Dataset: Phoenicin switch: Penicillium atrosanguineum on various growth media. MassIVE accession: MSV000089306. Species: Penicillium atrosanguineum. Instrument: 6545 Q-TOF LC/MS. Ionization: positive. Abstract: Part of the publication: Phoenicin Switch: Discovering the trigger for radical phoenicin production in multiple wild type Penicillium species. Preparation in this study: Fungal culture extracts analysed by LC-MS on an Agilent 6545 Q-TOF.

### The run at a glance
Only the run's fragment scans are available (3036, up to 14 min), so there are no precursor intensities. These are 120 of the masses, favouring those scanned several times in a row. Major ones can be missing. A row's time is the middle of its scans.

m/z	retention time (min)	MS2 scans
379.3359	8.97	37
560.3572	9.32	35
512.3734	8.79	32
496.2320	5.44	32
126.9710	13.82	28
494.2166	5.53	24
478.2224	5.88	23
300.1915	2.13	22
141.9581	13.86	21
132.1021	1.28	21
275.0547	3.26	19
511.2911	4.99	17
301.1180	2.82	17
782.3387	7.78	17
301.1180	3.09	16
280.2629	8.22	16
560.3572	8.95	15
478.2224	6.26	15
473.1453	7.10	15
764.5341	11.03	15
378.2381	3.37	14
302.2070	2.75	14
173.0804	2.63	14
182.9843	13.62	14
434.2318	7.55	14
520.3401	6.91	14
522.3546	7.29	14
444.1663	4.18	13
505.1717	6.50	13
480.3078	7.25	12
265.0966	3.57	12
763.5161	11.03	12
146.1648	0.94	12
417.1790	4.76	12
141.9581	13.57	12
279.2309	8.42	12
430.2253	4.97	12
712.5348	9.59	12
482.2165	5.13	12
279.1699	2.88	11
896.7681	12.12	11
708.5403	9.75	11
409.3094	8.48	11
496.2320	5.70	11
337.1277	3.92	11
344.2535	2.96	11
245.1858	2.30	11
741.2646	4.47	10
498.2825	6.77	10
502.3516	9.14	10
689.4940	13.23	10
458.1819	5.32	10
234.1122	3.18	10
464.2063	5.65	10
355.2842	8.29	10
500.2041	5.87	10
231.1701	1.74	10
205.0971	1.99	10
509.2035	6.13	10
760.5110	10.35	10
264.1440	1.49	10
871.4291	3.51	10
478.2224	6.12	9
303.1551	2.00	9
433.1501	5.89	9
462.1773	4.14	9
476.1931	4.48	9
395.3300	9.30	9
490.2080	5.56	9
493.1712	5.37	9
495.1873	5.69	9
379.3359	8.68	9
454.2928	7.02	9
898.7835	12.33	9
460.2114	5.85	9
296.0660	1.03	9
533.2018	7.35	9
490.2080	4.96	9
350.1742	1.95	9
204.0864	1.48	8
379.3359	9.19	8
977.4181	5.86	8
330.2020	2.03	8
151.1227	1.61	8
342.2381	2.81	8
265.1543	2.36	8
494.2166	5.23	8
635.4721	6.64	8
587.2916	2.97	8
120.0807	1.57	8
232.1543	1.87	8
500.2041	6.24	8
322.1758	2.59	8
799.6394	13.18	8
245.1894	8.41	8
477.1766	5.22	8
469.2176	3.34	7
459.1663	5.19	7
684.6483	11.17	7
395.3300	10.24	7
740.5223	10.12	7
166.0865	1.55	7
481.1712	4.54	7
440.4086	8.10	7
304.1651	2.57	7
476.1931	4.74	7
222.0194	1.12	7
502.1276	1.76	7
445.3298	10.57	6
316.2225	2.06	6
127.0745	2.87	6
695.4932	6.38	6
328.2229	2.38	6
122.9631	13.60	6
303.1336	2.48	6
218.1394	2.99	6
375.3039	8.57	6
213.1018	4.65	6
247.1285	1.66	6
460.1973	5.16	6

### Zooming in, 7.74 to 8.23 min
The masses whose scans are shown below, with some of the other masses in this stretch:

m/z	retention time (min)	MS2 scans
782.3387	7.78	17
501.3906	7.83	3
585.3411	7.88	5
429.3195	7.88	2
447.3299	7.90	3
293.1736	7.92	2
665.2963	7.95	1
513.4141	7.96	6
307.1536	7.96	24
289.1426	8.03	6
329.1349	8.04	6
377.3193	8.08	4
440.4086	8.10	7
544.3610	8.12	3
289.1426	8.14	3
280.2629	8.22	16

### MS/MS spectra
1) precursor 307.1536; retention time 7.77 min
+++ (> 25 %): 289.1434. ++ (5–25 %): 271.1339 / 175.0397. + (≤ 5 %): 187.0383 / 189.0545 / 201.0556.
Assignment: The ion is C17H23O5+. (p = 1.00).
Annotated peaks:
- 175.0397 = C10H7O3+ (C7H16O2 lost)
- 271.1339 = C17H19O3+ (2 H2O lost)
- 289.1434 = C17H21O4+ (H2O lost)

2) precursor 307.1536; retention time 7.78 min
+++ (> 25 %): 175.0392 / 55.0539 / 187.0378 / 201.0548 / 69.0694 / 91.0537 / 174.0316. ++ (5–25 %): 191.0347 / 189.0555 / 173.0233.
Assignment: Likely formula C17H22O5 ([M+H]+, ion C17H23O5+). (p = 0.93).
Chance of each structure for C17H22O5 [M+H]+:
- CCCCCCCC1CC2=CC(=O)C(C(=O)O)=C(O)C2=CO1 (0.15)
- none of these (0.85)
Annotated peaks:
- 55.0539 = C4H7+
- 69.0694 = C5H9+
- 91.0537 = C7H7+
- 174.0316 = C10H6O3+•
- 175.0392 = C10H7O3+ (C7H16O2 lost)

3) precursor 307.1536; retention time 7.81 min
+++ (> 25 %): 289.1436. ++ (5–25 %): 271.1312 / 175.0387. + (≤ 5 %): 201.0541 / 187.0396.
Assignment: The ion is C17H23O5+. (p = 1.00).
Annotated peaks:
- 175.0387 = C10H7O3+ (C7H16O2 lost)
- 289.1436 = C17H21O4+ (H2O lost)

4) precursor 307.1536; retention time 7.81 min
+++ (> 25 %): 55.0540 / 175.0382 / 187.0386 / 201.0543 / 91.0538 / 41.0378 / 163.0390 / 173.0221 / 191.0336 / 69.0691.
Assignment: Likely formula C17H22O5 ([M+H]+, ion C17H23O5+). (p = 0.93).
Chance of each structure for C17H22O5 [M+H]+:
- CCCCCCCC1CC2=CC(=O)C(C(=O)O)=C(O)C2=CO1 (0.15)
- none of these (0.85)
Annotated peaks:
- 41.0378 = C3H5+
- 55.0540 = C4H7+
- 69.0691 = C5H9+
- 91.0538 = C7H7+
- 163.0390 = C9H7O3+ (C8H16O2 lost)
- 175.0382 = C10H7O3+ (C7H16O2 lost)
- 191.0336 = C10H7O4+ (C7H16O lost)

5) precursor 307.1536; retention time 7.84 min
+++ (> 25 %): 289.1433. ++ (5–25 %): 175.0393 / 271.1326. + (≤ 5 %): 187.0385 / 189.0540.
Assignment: The ion is C17H23O5+. (p = 1.00).
Annotated peaks:
- 175.0393 = C10H7O3+ (C7H16O2 lost)
- 271.1326 = C17H19O3+ (2 H2O lost)
- 289.1433 = C17H21O4+ (H2O lost)

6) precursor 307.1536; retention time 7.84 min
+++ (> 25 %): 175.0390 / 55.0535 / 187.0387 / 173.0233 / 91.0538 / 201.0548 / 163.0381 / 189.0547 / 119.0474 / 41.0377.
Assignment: Likely formula C17H22O5 ([M+H]+, ion C17H23O5+). (p = 0.93).
Chance of each structure for C17H22O5 [M+H]+:
- CCCCCCCC1CC2=CC(=O)C(C(=O)O)=C(O)C2=CO1 (0.15)
- none of these (0.85)
Annotated peaks:
- 41.0377 = C3H5+
- 55.0535 = C4H7+
- 91.0538 = C7H7+
- 163.0381 = C9H7O3+ (C8H16O2 lost)
- 175.0390 = C10H7O3+ (C7H16O2 lost)
- 189.0547 = C11H9O3+ (C6H14O2 lost)

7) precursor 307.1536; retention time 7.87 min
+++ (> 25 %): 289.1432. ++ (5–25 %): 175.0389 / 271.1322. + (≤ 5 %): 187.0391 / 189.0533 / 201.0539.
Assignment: The ion is C17H23O5+. (p = 1.00).
Annotated peaks:
- 175.0389 = C10H7O3+ (C7H16O2 lost)
- 271.1322 = C17H19O3+ (2 H2O lost)
- 289.1432 = C17H21O4+ (H2O lost)

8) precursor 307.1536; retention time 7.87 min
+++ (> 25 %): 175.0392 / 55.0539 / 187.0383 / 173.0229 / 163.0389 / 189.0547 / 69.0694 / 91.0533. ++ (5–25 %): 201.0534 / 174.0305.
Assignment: Likely formula C17H22O5 ([M+H]+, ion C17H23O5+). (p = 0.93).
Chance of each structure for C17H22O5 [M+H]+:
- CCCCCCCC1CC2=CC(=O)C(C(=O)O)=C(O)C2=CO1 (0.15)
- none of these (0.85)
Annotated peaks:
- 55.0539 = C4H7+
- 69.0694 = C5H9+
- 91.0533 = C7H7+
- 163.0389 = C9H7O3+ (C8H16O2 lost)
- 174.0305 = C10H6O3+•
- 175.0392 = C10H7O3+ (C7H16O2 lost)
- 189.0547 = C11H9O3+ (C6H14O2 lost)

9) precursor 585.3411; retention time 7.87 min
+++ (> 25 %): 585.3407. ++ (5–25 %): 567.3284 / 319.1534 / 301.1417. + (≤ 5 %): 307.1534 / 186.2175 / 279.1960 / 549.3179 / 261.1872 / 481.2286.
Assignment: Level 4: C34H49O8+.
Annotated peaks:
- 279.1960 = C17H27O3+
- 301.1417 = C18H21O4+
- 307.1534 = C17H23O5+
- 319.1534 = C18H23O5+
- 549.3179 = C34H45O6+ (2 H2O lost)
- 567.3284 = C34H47O7+ (H2O lost)
- 585.3407 = C34H49O8+ (precursor)

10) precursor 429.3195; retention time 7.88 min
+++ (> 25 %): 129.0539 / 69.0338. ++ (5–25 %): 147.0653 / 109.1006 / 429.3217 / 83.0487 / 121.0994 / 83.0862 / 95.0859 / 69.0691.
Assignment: Best ion formula, uncertain: C24H45O6+. (p = 0.55).
Annotated peaks:
- 69.0338 = C4H5O+
- 69.0691 = C5H9+
- 83.0487 = C5H7O+
- 83.0862 = C6H11+
- 95.0859 = C7H11+
- 109.1006 = C8H13+
- 129.0539 = C6H9O3+
- 147.0653 = C6H11O4+
- 429.3217 = C24H45O6+ (precursor)

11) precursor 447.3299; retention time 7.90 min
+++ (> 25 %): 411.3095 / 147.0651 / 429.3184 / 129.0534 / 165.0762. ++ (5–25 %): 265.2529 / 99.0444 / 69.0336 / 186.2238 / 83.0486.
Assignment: Likely formula C24H46O7 ([M+H]+, ion C24H47O7+). This scan alone may not settle the call. (p = 0.74).
Annotated peaks:
- 69.0336 = C4H5O+
- 83.0486 = C5H7O+
- 99.0444 = C5H7O2+
- 147.0651 = C6H11O4+
- 165.0762 = C6H13O5+
- 265.2529 = C18H33O+ (C6H14O6 lost)
- 411.3095 = C24H43O5+ (2 H2O lost)

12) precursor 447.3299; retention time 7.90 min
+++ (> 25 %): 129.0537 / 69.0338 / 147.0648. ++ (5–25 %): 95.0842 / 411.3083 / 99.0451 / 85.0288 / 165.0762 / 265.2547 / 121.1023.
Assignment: Precursor loses 2 H2O to 411.3083. Small ions: 85.0288 C4H5O2+, 69.0338 C4H5O+. No formula scored well. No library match.

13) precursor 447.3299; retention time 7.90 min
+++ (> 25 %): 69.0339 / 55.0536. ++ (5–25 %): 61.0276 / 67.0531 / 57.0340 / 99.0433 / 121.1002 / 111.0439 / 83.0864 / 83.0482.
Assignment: Best ion formula, uncertain: C24H47O7+. This scan alone may not settle the call. (p = 0.68).
Annotated peaks:
- 55.0536 = C4H7+
- 57.0340 = C3H5O+
- 61.0276 = C2H5O2+
- 69.0339 = C4H5O+
- 83.0482 = C5H7O+
- 83.0864 = C6H11+
- 99.0433 = C5H7O2+
- 111.0439 = C6H7O2+
- 121.1002 = C9H13+

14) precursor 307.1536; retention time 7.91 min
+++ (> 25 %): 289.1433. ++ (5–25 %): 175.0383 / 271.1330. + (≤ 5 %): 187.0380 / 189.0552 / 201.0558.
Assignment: The ion is C17H23O5+. (p = 1.00).
Annotated peaks:
- 175.0383 = C10H7O3+ (C7H16O2 lost)
- 271.1330 = C17H19O3+ (2 H2O lost)
- 289.1433 = C17H21O4+ (H2O lost)

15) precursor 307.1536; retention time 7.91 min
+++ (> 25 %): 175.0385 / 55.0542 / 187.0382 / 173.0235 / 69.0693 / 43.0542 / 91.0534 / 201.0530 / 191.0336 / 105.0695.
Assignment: The ion is C17H23O5+. (p = 0.99).
Annotated peaks:
- 43.0542 = C3H7+
- 55.0542 = C4H7+
- 69.0693 = C5H9+
- 91.0534 = C7H7+
- 105.0695 = C8H9+
- 175.0385 = C10H7O3+ (C7H16O2 lost)
- 191.0336 = C10H7O4+ (C7H16O lost)

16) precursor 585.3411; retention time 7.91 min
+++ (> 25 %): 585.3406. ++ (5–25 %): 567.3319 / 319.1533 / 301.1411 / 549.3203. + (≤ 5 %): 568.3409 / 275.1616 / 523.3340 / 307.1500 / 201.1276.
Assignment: Precursor loses H2O to 567.3319, 2 H2O to 549.3203. No formula scored well. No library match.

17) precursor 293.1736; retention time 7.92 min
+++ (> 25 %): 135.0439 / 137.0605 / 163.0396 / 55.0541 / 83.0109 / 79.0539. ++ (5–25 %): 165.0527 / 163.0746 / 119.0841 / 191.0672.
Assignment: Best ion formula, uncertain: C17H25O4+. (p = 0.77).
Annotated peaks:
- 55.0541 = C4H7+
- 79.0539 = C6H7+
- 135.0439 = C8H7O2+ (C9H18O2 lost)
- 137.0605 = C8H9O2+ (C9H16O2 lost)
- 163.0396 = C9H7O3+ (C8H18O lost)
- 163.0746 = C10H11O2+ (C7H14O2 lost)

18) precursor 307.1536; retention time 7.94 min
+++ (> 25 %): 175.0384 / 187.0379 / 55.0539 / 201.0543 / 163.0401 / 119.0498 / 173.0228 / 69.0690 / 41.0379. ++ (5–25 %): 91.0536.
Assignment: Likely formula C17H22O5 ([M+H]+, ion C17H23O5+). (p = 0.92).
Chance of each structure for C17H22O5 [M+H]+:
- CCCCCCCC1CC2=CC(=O)C(C(=O)O)=C(O)C2=CO1 (0.15)
- none of these (0.85)
Annotated peaks:
- 41.0379 = C3H5+
- 55.0539 = C4H7+
- 69.0690 = C5H9+
- 91.0536 = C7H7+
- 119.0498 = C8H7O+ (C9H16O4 lost)
- 175.0384 = C10H7O3+ (C7H16O2 lost)

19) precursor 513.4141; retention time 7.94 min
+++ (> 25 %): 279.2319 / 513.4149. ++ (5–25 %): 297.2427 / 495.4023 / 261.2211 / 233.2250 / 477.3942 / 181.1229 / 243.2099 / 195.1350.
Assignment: Best ion formula, uncertain: C30H57O6+. (p = 0.59).
Annotated peaks:
- 181.1229 = C11H17O2+
- 243.2099 = C18H27+
- 261.2211 = C18H29O+
- 279.2319 = C18H31O2+
- 297.2427 = C18H33O3+
- 477.3942 = C30H53O4+ (2 H2O lost)
- 495.4023 = C30H55O5+ (H2O lost)
- 513.4149 = C30H57O6+ (precursor)

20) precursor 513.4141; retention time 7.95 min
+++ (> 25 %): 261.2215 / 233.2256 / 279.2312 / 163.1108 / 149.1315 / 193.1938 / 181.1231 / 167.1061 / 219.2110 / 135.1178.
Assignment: Best ion formula, uncertain: C30H57O6+. (p = 0.70).
Annotated peaks:
- 149.1315 = C11H17+
- 163.1108 = C11H15O+
- 167.1061 = C10H15O2+
- 181.1231 = C11H17O2+
- 219.2110 = C16H27+
- 233.2256 = C17H29+
- 261.2215 = C18H29O+
- 279.2312 = C18H31O2+

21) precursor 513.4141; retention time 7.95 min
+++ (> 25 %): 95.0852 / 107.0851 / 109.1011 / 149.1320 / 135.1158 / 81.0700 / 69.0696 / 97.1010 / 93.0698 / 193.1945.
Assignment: Tentative formulas, best first: C30H57O6+ 0.79. If right, neutral C30H56O6, [M+H]+. Assuming C30H57O6+: fragment formulas: 193.1945 C14H25+, 149.1320 C11H17+, 135.1158 C10H15+, 109.1011 C8H13+, 107.0851 C8H11+, 97.1010 C7H13+, 95.0852 C7H11+, 93.0698 C7H9+, 81.0700 C6H9+, 69.0696 C5H9+. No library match. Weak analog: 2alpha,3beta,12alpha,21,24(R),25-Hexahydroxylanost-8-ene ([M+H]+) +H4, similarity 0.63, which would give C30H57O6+.

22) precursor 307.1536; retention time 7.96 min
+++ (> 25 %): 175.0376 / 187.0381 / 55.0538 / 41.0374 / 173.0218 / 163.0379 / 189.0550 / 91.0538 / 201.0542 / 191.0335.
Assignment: Likely formula C17H22O5 ([M+H]+, ion C17H23O5+). (p = 0.93).
Chance of each structure for C17H22O5 [M+H]+:
- CCCCCCCC1CC2=CC(=O)C(C(=O)O)=C(O)C2=CO1 (0.15)
- none of these (0.85)
Annotated peaks:
- 55.0538 = C4H7+
- 91.0538 = C7H7+
- 163.0379 = C9H7O3+ (C8H16O2 lost)
- 189.0550 = C11H9O3+ (C6H14O2 lost)
- 191.0335 = C10H7O4+ (C7H16O lost)

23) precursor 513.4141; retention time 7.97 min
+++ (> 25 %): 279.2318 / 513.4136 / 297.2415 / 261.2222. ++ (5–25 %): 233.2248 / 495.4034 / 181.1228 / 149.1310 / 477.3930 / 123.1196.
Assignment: Best ion formula, uncertain: C30H57O6+. (p = 0.59).
Annotated peaks:
- 181.1228 = C11H17O2+
- 261.2222 = C18H29O+
- 279.2318 = C18H31O2+
- 297.2415 = C18H33O3+
- 477.3930 = C30H53O4+ (2 H2O lost)
- 495.4034 = C30H55O5+ (H2O lost)
- 513.4136 = C30H57O6+ (precursor)

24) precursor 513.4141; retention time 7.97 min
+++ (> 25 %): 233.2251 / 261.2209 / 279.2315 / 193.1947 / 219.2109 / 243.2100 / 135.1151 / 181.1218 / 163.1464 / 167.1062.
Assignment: Best ion formula, uncertain: C30H57O6+. (p = 0.70).
Annotated peaks:
- 167.1062 = C10H15O2+
- 181.1218 = C11H17O2+
- 193.1947 = C14H25+
- 219.2109 = C16H27+
- 233.2251 = C17H29+
- 243.2100 = C18H27+
- 261.2209 = C18H29O+
- 279.2315 = C18H31O2+

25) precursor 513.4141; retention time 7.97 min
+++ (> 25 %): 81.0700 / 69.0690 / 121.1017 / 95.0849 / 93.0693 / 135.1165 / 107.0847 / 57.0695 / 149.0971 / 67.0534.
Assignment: Small ions: 135.1165 C10H15+, 121.1017 C9H13+, 107.0847 C8H11+, 95.0849 C7H11+, 93.0693 C7H9+, 81.0700 C6H9+, 67.0534 C5H7+, 57.0695 C4H9+. No formula scored well. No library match.

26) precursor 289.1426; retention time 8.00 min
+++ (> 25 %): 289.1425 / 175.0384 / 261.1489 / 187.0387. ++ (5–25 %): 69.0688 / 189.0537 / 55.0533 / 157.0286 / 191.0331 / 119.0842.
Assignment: Likely formula C17H20O4 ([M+H]+, ion C17H21O4+). (p = 0.71).
Annotated peaks:
- 55.0533 = C4H7+
- 69.0688 = C5H9+
- 175.0384 = C10H7O3+ (C7H14O lost)
- 187.0387 = C11H7O3+ (C6H14O lost)
- 189.0537 = C11H9O3+ (C6H12O lost)
- 191.0331 = C10H7O4+ (C7H14 lost)
- 261.1489 = C16H21O3+ (CO lost)
- 289.1425 = C17H21O4+ (precursor)

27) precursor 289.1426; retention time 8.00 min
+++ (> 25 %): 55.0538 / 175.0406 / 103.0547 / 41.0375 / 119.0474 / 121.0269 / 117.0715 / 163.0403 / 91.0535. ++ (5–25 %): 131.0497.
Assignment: The ion is C17H21O4+. This scan alone may not settle the call. (p = 0.96).
Annotated peaks:
- 55.0538 = C4H7+
- 91.0535 = C7H7+ (C10H14O4 lost)
- 103.0547 = C8H7+ (C9H14O4 lost)
- 131.0497 = C9H7O+ (C8H14O3 lost)

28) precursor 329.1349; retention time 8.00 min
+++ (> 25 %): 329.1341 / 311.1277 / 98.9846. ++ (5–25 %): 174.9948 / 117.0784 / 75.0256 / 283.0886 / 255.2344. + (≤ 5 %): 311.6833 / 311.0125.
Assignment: The ion is C17H22NaO5+. Another ion of the same compound would help confirm this.

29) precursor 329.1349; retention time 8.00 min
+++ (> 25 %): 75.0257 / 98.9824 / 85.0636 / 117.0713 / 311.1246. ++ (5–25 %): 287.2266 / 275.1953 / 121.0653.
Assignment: Best ion formula, uncertain: C17H22NaO5+. This scan alone may not settle the call. Much of the strong signal is not assigned to this ion.

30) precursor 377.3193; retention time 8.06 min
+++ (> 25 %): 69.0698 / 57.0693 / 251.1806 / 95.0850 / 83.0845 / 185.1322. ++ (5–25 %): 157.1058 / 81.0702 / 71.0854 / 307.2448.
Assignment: Likely formula C28H44O2 ([M+H-2H2O]+, ion C28H41+). (p = 0.79).
Chance of each structure for C28H44O2 [M+H-2H2O]+:
- 5,6-Epoxyergosterol, CC(C)C(C)C=CC(C)C1CCC2C3=CC4OC45CC(O)CCC5(C)C3CCC21C (0.10)
- CC(C)C(C)C=CC(C)C1CCC2C3=CCC4(O)CC(O)CCC4(C)C3=CCC21C (in silico) (0.04)
- CC(C)C(C)C=CC(C)C1CCC2C3=CC(O)C4=CC(O)CCC4(C)C3CCC21C (in silico) (0.04)
- none of these (0.82)
Annotated peaks:
- 57.0693 = C4H9+
- 69.0698 = C5H9+
- 71.0854 = C5H11+
- 81.0702 = C6H9+
- 83.0845 = C6H11+
- 95.0850 = C7H11+
- 185.1322 = C14H17+ (C14H24 lost)

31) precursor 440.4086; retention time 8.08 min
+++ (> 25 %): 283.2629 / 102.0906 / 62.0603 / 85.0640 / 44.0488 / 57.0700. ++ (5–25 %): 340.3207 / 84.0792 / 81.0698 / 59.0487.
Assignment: Likely formula C27H53NO3 ([M+H]+, ion C27H54NO3+). (p = 0.72).
Annotated peaks:
- 44.0488 = C2H6N+
- 57.0700 = C4H9+
- 59.0487 = C3H7O+
- 62.0603 = C2H8NO+
- 81.0698 = C6H9+
- 85.0640 = C5H9O+
- 102.0906 = C5H12NO+
- 283.2629 = C18H35O2+ (C9H19NO lost)
- 340.3207 = C21H42NO2+ (C6H12O lost)

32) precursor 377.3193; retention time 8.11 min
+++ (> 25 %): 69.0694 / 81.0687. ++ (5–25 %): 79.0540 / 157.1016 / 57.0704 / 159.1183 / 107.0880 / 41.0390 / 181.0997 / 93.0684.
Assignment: Likely formula C28H44O2 ([M+H-2H2O]+, ion C28H41+). (p = 0.78). Class: Steroids and steroid derivatives. This scan alone may not settle the call.
Chance of each structure for C28H44O2 [M+H-2H2O]+:
- 5,6-Epoxyergosterol, CC(C)C(C)C=CC(C)C1CCC2C3=CC4OC45CC(O)CCC5(C)C3CCC21C (0.19)
- CC(C)C(C)C=CC(C)C1CCC2C3=CCC4(O)CC(O)CCC4(C)C3=CCC21C (in silico) (0.04)
- CC(C)C(C)C=CC(C)C1CCC2C3=CC(O)C4=CC(O)CCC4(C)C3CCC21C (in silico) (0.04)
- none of these (0.73)
Annotated peaks:
- 41.0390 = C3H5+
- 57.0704 = C4H9+
- 69.0694 = C5H9+
- 79.0540 = C6H7+
- 157.1016 = C12H13+

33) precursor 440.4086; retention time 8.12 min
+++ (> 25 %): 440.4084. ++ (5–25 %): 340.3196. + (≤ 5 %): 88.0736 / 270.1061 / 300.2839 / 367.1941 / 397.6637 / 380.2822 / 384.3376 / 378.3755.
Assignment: Best ion formula, uncertain: C27H54NO3+. This scan alone may not settle the call.

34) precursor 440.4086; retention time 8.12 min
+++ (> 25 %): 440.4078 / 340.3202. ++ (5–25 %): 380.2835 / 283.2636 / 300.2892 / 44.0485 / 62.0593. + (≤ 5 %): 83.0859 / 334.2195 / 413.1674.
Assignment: Best ion formula, uncertain: C27H54NO3+. (p = 0.72).
Chance of each structure for C27H53NO3 [M+H]+:
- CCCCCCCCCCCCCCCC(=O)OCCN1C(C)(C)CC(O)CC1(C)C (in silico) (0.15)
- none of these (0.85)
Annotated peaks:
- 44.0485 = C2H6N+
- 62.0593 = C2H8NO+
- 83.0859 = C6H11+
- 283.2636 = C18H35O2+ (C9H19NO lost)
- 300.2892 = C18H38NO2+ (C9H16O lost)
- 340.3202 = C21H42NO2+ (C6H12O lost)
- 440.4078 = C27H54NO3+ (precursor)

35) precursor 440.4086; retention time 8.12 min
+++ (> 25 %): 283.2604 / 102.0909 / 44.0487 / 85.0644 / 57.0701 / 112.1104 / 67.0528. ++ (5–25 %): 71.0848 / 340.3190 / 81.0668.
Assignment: Likely formula C27H53NO3 ([M+H]+, ion C27H54NO3+). This scan alone may not settle the call. (p = 0.91).
Chance of each structure for C27H53NO3 [M+H]+:
- CCCCCCCCCCCCCCCC(=O)OCCN1C(C)(C)CC(O)CC1(C)C (in silico) (0.18)
- none of these (0.82)
Annotated peaks:
- 44.0487 = C2H6N+
- 57.0701 = C4H9+
- 71.0848 = C5H11+
- 85.0644 = C5H9O+
- 102.0909 = C5H12NO+

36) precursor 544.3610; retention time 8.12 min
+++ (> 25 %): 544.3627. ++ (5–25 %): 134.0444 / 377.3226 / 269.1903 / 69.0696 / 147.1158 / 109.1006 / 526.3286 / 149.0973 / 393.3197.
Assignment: Small ions: 109.1006 C8H13+, 69.0696 C5H9+. No formula scored well. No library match.

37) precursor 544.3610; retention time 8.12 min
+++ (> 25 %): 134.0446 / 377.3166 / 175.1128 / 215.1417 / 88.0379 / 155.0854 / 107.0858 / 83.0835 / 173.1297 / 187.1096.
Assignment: Small ions: 155.0854 C12H11+, 107.0858 C8H11+. No formula scored well. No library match.

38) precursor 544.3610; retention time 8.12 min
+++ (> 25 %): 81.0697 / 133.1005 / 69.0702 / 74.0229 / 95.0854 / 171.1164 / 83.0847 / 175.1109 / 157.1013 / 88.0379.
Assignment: Small ions: 171.1164 C13H15+, 157.1013 C12H13+, 133.1005 C10H13+, 95.0854 C7H11+, 83.0847 C6H11+, 81.0697 C6H9+, 74.0229 C2H4NO2+, 69.0702 C5H9+. No formula scored well. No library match.

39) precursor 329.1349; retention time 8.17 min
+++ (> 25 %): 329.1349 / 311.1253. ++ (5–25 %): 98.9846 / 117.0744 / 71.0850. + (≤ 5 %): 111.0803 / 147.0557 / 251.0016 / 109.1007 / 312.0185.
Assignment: Best ion formula, uncertain: C17H22NaO5+. This scan alone may not settle the call. (p = 0.72).
Annotated peaks:
- 71.0850 = C5H11+
- 109.1007 = C8H13+
- 111.0803 = C7H11O+
- 311.1253 = C17H20NaO4+ (H2O lost)
- 329.1349 = C17H22NaO5+ (precursor)

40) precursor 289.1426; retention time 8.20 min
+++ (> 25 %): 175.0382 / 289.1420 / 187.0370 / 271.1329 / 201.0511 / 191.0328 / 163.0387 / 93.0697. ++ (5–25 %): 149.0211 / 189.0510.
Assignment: The ion is C17H21O4+. This scan alone may not settle the call. (p = 0.91).
Annotated peaks:
- 93.0697 = C7H9+ (C10H12O4 lost)
- 163.0387 = C9H7O3+ (C8H14O lost)
- 175.0382 = C10H7O3+ (C7H14O lost)
- 191.0328 = C10H7O4+ (C7H14 lost)
- 271.1329 = C17H19O3+ (H2O lost)
- 289.1420 = C17H21O4+ (precursor)

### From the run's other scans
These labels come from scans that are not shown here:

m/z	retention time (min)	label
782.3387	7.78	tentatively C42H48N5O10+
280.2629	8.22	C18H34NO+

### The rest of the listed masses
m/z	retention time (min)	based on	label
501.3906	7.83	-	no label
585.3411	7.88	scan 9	C34H49O8+
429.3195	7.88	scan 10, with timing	probably [M+H-H2O]+ of the molecule that gives 447.3299 (C24H46O7)
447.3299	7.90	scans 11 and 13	probably C24H46O7 [M+H]+
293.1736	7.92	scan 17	tentatively C17H25O4+
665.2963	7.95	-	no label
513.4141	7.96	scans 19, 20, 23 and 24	tentatively C30H57O6+
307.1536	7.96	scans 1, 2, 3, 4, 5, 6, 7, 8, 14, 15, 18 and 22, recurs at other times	probably C17H22O5 [M+H]+ (perhaps background, or a peak's tail)
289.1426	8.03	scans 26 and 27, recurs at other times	probably C17H20O4 [M+H]+ (perhaps background, or a peak's tail)
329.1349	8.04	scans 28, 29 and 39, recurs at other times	probably C17H22NaO5+ (perhaps background, or a peak's tail)
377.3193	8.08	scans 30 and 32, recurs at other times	probably C28H44O2 [M+H-2H2O]+ (perhaps background, or a peak's tail)
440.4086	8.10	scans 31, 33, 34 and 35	probably C27H53NO3 [M+H]+
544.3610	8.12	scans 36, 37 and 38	no label
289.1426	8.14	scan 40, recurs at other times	probably C17H21O4+ (perhaps background, or a peak's tail)

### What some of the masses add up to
- At 7.90 min, 2 masses probably come from one molecule, C24H46O7: 447.3299 [M+H]+ and 429.3195 [M+H-H2O]+.